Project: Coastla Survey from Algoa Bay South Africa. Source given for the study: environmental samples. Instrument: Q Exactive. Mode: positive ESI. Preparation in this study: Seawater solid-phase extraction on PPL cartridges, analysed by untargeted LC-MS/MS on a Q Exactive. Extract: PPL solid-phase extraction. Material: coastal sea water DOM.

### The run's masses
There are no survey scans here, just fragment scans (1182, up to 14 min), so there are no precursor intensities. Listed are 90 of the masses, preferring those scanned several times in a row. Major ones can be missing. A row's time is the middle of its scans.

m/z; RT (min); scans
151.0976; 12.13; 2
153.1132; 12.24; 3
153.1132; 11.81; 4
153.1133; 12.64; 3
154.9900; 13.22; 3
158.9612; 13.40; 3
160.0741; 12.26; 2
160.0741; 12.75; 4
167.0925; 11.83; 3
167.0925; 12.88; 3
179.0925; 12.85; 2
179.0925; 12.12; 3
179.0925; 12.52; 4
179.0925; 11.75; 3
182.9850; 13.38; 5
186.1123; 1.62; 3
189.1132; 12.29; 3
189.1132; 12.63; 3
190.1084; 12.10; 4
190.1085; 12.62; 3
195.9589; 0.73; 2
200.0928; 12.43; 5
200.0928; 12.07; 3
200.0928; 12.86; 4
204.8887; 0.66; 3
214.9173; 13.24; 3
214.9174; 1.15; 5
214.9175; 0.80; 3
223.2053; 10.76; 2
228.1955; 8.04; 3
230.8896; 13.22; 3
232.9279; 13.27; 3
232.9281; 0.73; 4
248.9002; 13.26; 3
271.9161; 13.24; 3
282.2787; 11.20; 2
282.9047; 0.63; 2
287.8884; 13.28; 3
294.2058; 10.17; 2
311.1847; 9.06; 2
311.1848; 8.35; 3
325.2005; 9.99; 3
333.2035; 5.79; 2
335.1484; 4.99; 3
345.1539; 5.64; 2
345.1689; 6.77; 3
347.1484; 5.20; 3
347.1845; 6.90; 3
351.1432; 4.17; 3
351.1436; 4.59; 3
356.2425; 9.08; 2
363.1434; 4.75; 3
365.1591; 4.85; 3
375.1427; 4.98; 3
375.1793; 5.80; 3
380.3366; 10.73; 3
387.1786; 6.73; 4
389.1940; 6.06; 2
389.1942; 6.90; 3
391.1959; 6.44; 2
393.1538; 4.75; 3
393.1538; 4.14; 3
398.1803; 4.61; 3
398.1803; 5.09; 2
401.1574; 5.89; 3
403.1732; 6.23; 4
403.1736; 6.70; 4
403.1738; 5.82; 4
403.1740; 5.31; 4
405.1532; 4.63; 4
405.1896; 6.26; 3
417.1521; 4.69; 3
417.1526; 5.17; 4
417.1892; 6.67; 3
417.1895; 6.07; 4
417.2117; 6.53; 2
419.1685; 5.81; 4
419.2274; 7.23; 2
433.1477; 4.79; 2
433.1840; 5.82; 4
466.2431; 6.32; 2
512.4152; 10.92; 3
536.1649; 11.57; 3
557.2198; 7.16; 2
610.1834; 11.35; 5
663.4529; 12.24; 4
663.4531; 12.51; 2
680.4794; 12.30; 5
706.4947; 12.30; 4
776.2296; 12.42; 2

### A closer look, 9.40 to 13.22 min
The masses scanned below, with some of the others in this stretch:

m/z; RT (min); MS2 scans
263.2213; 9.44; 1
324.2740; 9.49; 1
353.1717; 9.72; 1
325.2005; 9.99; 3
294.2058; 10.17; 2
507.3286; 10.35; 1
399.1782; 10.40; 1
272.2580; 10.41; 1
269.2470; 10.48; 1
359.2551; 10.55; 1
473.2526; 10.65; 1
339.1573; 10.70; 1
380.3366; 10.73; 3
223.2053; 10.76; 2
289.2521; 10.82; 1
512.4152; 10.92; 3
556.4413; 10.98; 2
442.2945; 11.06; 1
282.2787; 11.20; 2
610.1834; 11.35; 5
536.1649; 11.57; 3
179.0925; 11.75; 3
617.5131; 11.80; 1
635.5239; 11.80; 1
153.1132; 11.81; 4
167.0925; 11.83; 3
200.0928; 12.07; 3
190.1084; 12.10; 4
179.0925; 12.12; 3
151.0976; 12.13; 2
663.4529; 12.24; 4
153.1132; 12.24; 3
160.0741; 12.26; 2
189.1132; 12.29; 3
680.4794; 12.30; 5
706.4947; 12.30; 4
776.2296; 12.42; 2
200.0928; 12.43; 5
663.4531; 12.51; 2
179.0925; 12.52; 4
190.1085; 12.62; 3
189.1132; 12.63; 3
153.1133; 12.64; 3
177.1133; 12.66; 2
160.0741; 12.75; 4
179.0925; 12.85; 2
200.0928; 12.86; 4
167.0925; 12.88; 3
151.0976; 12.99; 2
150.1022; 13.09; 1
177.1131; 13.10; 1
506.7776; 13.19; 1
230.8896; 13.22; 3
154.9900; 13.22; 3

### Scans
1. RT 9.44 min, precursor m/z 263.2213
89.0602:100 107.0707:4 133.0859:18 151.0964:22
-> Likely 2-[2-(2-octoxyethoxy)ethoxy]ethanol, CCCCCCCCOCCOCCOCCO (C14H30O4, [M+H]+). (p = 0.77). Class: Organooxygen compounds.
Peak assignments:
  151.0964 = C6H15O4+
Ranked candidates for C14H30O4 [M+H]+:
  2-[2-(2-octoxyethoxy)ethoxy]ethanol, CCCCCCCCOCCOCCOCCO (77%)
  2-[2-[2-(2-ethylhexoxy)ethoxy]ethoxy]ethanol, CCCCC(CC)COCCOCCOCCO (3%)
  something else (20%)

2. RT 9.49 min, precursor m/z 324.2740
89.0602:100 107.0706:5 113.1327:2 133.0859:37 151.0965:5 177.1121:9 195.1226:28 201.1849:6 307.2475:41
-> Likely CCCCCCCCOCCOCCOCCOCCO (C16H34O5, [M+NH4]+). (p = 0.72). Class: Organooxygen compounds.
Peak assignments:
  89.0602 = C4H9O2+
  107.0706 = C4H11O3+
  133.0859 = C6H13O3+
  151.0965 = C6H15O4+
  177.1121 = C8H17O4+
  195.1226 = C8H19O5+
  307.2475 = C16H35O5+ (loss of NH3)
Ranked candidates for C16H34O5 [M+NH4]+:
  CCCCCCCCOCCOCCOCCOCCO (72%)
  something else (28%)

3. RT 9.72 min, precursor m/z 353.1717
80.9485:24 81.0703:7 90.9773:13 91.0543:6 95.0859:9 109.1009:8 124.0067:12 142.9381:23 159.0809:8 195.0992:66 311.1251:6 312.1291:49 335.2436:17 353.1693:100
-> By mass alone: 109.1009 C8H13+, 95.0859 C7H11+, 91.0543 C7H7+, 81.0703 C6H9+.

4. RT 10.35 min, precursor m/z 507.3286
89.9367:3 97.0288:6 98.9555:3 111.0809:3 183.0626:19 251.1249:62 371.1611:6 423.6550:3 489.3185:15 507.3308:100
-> Neutral losses: H2O to 489.3185. Formula candidates: C27H48NaO7+, score 0.83. The first would be C27H48O7 as [M+Na]+. Assuming C27H48NaO7+: fragment formulas: 489.3185 C27H46NaO6+, 251.1249 C12H20NaO4+, 183.0626 C7H12NaO4+, 111.0809 C7H11O+, 97.0288 C5H5O2+.

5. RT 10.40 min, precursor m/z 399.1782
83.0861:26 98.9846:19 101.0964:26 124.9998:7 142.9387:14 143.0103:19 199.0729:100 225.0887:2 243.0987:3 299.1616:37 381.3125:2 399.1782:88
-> By mass alone: 101.0964 C6H13O+, 83.0861 C6H11+. Formula candidates: C16H32O9P+, score 0.33.

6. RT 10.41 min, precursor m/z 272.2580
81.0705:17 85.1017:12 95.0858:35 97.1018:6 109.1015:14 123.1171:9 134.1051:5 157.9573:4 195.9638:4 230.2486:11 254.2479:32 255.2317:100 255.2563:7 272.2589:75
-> [M+H]+ of C16H33NO2. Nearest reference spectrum Myristoyl Ethanolamide, CCCCCCCCCCCCCC(=O)NCCO; the fit is partial, so an isomer is as likely. Chain isomers are possible. (Organic nitrogen compounds > Organonitrogen compounds).
Peak assignments:
  81.0705 = C6H9+
  85.1017 = C6H13+
  95.0858 = C7H11+
  97.1018 = C7H13+
  109.1015 = C8H13+
  123.1171 = C9H15+
  254.2479 = C16H32NO+ (loss of H2O)
  255.2317 = C16H31O2+ (loss of NH3)
  272.2589 = C16H34NO2+ precursor

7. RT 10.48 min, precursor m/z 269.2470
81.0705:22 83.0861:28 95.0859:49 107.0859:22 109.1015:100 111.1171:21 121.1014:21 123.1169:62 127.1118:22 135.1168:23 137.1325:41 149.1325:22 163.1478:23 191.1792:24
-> Ion C17H33O2+, likely [M+H]+ of C17H32O2; structure open. (p = 0.83).
Peak assignments:
  81.0705 = C6H9+
  83.0861 = C6H11+
  95.0859 = C7H11+
  107.0859 = C8H11+
  109.1015 = C8H13+
  111.1171 = C8H15+
  121.1014 = C9H13+
  123.1169 = C9H15+
  127.1118 = C8H15O+
  135.1168 = C10H15+
  137.1325 = C10H17+
  191.1792 = C14H23+

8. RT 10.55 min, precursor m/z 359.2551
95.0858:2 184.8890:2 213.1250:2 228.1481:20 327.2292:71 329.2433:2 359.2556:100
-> Ion C21H36NaO3+, likely [M+Na]+ of C21H36O3; structure open. (p = 0.90). Class: Prenol lipids.
Peak assignments:
  228.1481 = C14H21NaO+•
  327.2292 = C20H32NaO2+ (loss of CH4O)
  359.2556 = C21H36NaO3+ precursor

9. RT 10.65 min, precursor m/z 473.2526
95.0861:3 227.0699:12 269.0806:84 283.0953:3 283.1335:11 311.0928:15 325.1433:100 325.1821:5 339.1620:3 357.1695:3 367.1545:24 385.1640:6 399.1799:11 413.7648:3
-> Best ion formula, uncertain: C27H37O7+. (p = 0.81).
Peak assignments:
  227.0699 = C14H11O3+
  269.0806 = C16H13O4+
  283.1335 = C18H19O3+
  325.1433 = C20H21O4+
  385.1640 = C22H25O6+ (loss of C5H12O)
  399.1799 = C23H27O6+ (loss of C4H10O)
Ranked candidates for C27H36O7 [M+H]+:
  CCCCCC(=O)OC1=CC(C)C2CC3OC(=O)CC4C(C)=C(OC)C(=O)C(C2(C)C1=O)C34C (14%)
  COC1=C(C)C2CC(=O)OC3CC4C(C)C=C(OC(=O)CC(C)(C)C)C(=O)C4(C)C(C1=O)C32C (7%)
  CCC(C)C1OC1(C)C1(O)C(C=CC=CC=CC(=O)O)C2CC=C(C(=O)OC)CC2C2OC21C (6%)
  something else (73%)

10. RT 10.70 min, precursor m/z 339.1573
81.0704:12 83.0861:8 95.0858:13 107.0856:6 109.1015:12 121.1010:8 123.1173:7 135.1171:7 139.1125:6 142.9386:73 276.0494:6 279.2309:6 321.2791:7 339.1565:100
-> By mass alone: 139.1125 C9H15O+, 135.1171 C10H15+, 123.1173 C9H15+, 121.1010 C9H13+, 109.1015 C8H13+, 107.0856 C8H11+, 95.0858 C7H11+, 83.0861 C6H11+, 81.0704 C6H9+.

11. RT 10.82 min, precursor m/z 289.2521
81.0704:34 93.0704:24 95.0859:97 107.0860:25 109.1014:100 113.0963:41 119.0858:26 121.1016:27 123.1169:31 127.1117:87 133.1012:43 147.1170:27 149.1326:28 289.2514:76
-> Ion formula C20H33O+; adduct and structure open. (p = 1.00).
Peak assignments:
  81.0704 = C6H9+
  93.0704 = C7H9+
  95.0859 = C7H11+
  107.0860 = C8H11+
  109.1014 = C8H13+
  113.0963 = C7H13O+
  119.0858 = C9H11+
  121.1016 = C9H13+
  123.1169 = C9H15+
  127.1117 = C8H15O+
  133.1012 = C10H13+
  147.1170 = C11H15+
  149.1326 = C11H17+
  289.2514 = C20H33O+ precursor

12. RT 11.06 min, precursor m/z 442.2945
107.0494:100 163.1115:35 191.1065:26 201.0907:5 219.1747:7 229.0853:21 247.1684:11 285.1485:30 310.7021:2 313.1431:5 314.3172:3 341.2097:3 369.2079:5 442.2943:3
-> Ion C27H40NO4+, likely [M+NH4]+ of C27H36O4; structure open. (p = 0.95). Class: Benzene and substituted derivatives.
Peak assignments:
  107.0494 = C7H7O+
  163.1115 = C11H15O+
  191.1065 = C12H15O2+
  201.0907 = C13H13O2+
  219.1747 = C15H23O+
  285.1485 = C18H21O3+
  313.1431 = C19H21O4+
  369.2079 = C23H29O4+ (loss of C4H11N)
  442.2943 = C27H40NO4+ precursor

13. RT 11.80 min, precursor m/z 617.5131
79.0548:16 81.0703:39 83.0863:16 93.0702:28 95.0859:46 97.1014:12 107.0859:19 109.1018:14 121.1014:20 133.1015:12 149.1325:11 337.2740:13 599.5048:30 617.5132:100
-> Best ion formula, uncertain: C39H69O5+. (p = 0.70).
Peak assignments:
  79.0548 = C6H7+
  81.0703 = C6H9+
  83.0863 = C6H11+
  93.0702 = C7H9+
  95.0859 = C7H11+
  97.1014 = C7H13+
  107.0859 = C8H11+
  109.1018 = C8H13+
  121.1014 = C9H13+
  133.1015 = C10H13+
  149.1325 = C11H17+
  337.2740 = C21H37O3+
  599.5048 = C39H67O4+ (loss of H2O)
  617.5132 = C39H69O5+ precursor

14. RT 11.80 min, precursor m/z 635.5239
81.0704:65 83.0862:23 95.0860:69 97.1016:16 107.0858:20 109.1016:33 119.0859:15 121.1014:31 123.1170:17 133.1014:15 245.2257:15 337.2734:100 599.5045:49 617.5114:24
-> Ion C39H71O6+, likely [M+H]+ of C39H70O6; structure open. (p = 0.96). Class: Fatty Acyls.
Peak assignments:
  81.0704 = C6H9+
  83.0862 = C6H11+
  95.0860 = C7H11+
  97.1016 = C7H13+
  107.0858 = C8H11+
  109.1016 = C8H13+
  119.0859 = C9H11+
  121.1014 = C9H13+
  123.1170 = C9H15+
  133.1014 = C10H13+
  337.2734 = C21H37O3+
  599.5045 = C39H67O4+ (loss of 2 H2O)

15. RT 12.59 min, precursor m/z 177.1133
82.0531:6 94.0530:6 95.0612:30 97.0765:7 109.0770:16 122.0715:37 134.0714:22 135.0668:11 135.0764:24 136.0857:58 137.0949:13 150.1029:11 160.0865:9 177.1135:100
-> Ion formula C9H13N4+; adduct and structure open. (p = 1.00).
Peak assignments:
  94.0530 = C5H6N2+•
  95.0612 = C5H7N2+ (loss of C4H6N2)
  97.0765 = C5H9N2+ (loss of C4H4N2)
  109.0770 = C6H9N2+ (loss of C3H4N2)
  122.0715 = C6H8N3+ (loss of C3H5N)
  134.0714 = C7H8N3+ (loss of C2H5N)
  135.0668 = C6H7N4+ (loss of C3H6)
  137.0949 = C7H11N3+•
  150.1029 = C8H12N3+ (loss of HCN)
  160.0865 = C9H10N3+ (loss of NH3)
  177.1135 = C9H13N4+ precursor

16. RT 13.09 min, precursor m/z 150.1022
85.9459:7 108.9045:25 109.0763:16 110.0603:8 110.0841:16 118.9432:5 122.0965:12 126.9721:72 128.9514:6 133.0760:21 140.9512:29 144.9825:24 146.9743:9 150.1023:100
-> Best ion formula, uncertain: C8H12N3+. This ion alone may not settle the call.

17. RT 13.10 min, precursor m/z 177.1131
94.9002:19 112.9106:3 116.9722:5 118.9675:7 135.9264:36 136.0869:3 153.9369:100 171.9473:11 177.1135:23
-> Ion formula C9H13N4+; adduct and structure open. This scan alone may not settle the call. Much of the strong signal is not assigned to this ion.

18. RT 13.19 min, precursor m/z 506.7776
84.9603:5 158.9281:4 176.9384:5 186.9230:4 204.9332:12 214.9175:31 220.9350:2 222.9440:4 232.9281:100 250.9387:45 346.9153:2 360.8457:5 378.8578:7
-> Reads as inorganic or metal-containing ion. (p = 0.80)

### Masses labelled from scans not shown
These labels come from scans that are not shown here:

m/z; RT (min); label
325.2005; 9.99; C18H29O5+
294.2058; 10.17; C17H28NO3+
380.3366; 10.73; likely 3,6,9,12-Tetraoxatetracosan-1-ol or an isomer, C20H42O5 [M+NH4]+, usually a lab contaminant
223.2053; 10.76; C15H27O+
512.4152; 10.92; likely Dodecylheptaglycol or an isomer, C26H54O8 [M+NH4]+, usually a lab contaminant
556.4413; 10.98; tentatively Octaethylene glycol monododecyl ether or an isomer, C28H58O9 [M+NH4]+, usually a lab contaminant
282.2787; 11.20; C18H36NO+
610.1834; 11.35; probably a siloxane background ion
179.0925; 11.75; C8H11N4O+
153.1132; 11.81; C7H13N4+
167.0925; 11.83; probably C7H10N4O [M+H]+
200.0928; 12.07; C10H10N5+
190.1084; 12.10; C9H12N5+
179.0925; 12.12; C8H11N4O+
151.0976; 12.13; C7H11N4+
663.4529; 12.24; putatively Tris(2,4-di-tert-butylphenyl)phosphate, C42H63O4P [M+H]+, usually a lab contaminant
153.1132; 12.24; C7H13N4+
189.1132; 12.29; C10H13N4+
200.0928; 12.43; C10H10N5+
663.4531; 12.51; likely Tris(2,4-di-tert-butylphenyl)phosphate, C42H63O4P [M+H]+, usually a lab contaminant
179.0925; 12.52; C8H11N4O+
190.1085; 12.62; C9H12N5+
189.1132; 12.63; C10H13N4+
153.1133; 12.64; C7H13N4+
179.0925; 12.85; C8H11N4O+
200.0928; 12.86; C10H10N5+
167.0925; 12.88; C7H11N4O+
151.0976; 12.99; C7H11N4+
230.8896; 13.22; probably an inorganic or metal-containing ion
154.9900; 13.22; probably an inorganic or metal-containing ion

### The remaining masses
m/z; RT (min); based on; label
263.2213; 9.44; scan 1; likely 2-[2-(2-octoxyethoxy)ethoxy]ethanol, C14H30O4 [M+H]+, usually a lab contaminant
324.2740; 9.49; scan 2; likely CCCCCCCCOCCOCCOCCOCCO, C16H34O5 [M+NH4]+, usually a lab contaminant
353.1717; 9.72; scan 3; unknown
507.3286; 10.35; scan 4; unknown
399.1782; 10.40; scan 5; unknown
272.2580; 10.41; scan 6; tentatively Myristoyl Ethanolamide or an isomer, C16H33NO2 [M+H]+
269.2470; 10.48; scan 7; probably C17H32O2 [M+H]+
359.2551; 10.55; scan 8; probably C21H36O3 [M+Na]+
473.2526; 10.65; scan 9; tentatively C27H37O7+
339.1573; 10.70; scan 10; unknown
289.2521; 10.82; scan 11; C20H33O+
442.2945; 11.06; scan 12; probably C27H36O4 [M+NH4]+
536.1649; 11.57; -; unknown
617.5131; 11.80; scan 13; tentatively C39H69O5+
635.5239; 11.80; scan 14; probably C39H70O6 [M+H]+
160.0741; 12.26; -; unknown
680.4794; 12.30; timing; probably [M+NH4]+ of the molecule that gives 663.4529 (putatively Tris(2,4-di-tert-butylphenyl)phosphate), usually a lab contaminant
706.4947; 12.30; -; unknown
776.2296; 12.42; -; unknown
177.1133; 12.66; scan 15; C9H13N4+
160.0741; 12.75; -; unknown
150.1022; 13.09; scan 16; tentatively C8H12N3+
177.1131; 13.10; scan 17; probably C9H13N4+ (the spectrum may be mixed)
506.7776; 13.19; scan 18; probably an inorganic or metal-containing ion

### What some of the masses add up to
- At 12.24 min, 2 masses probably come from one molecule, putatively Tris(2,4-di-tert-butylphenyl)phosphate (C42H63O4P), usually a lab contaminant: 663.4529 [M+H]+ and 680.4794 [M+NH4]+.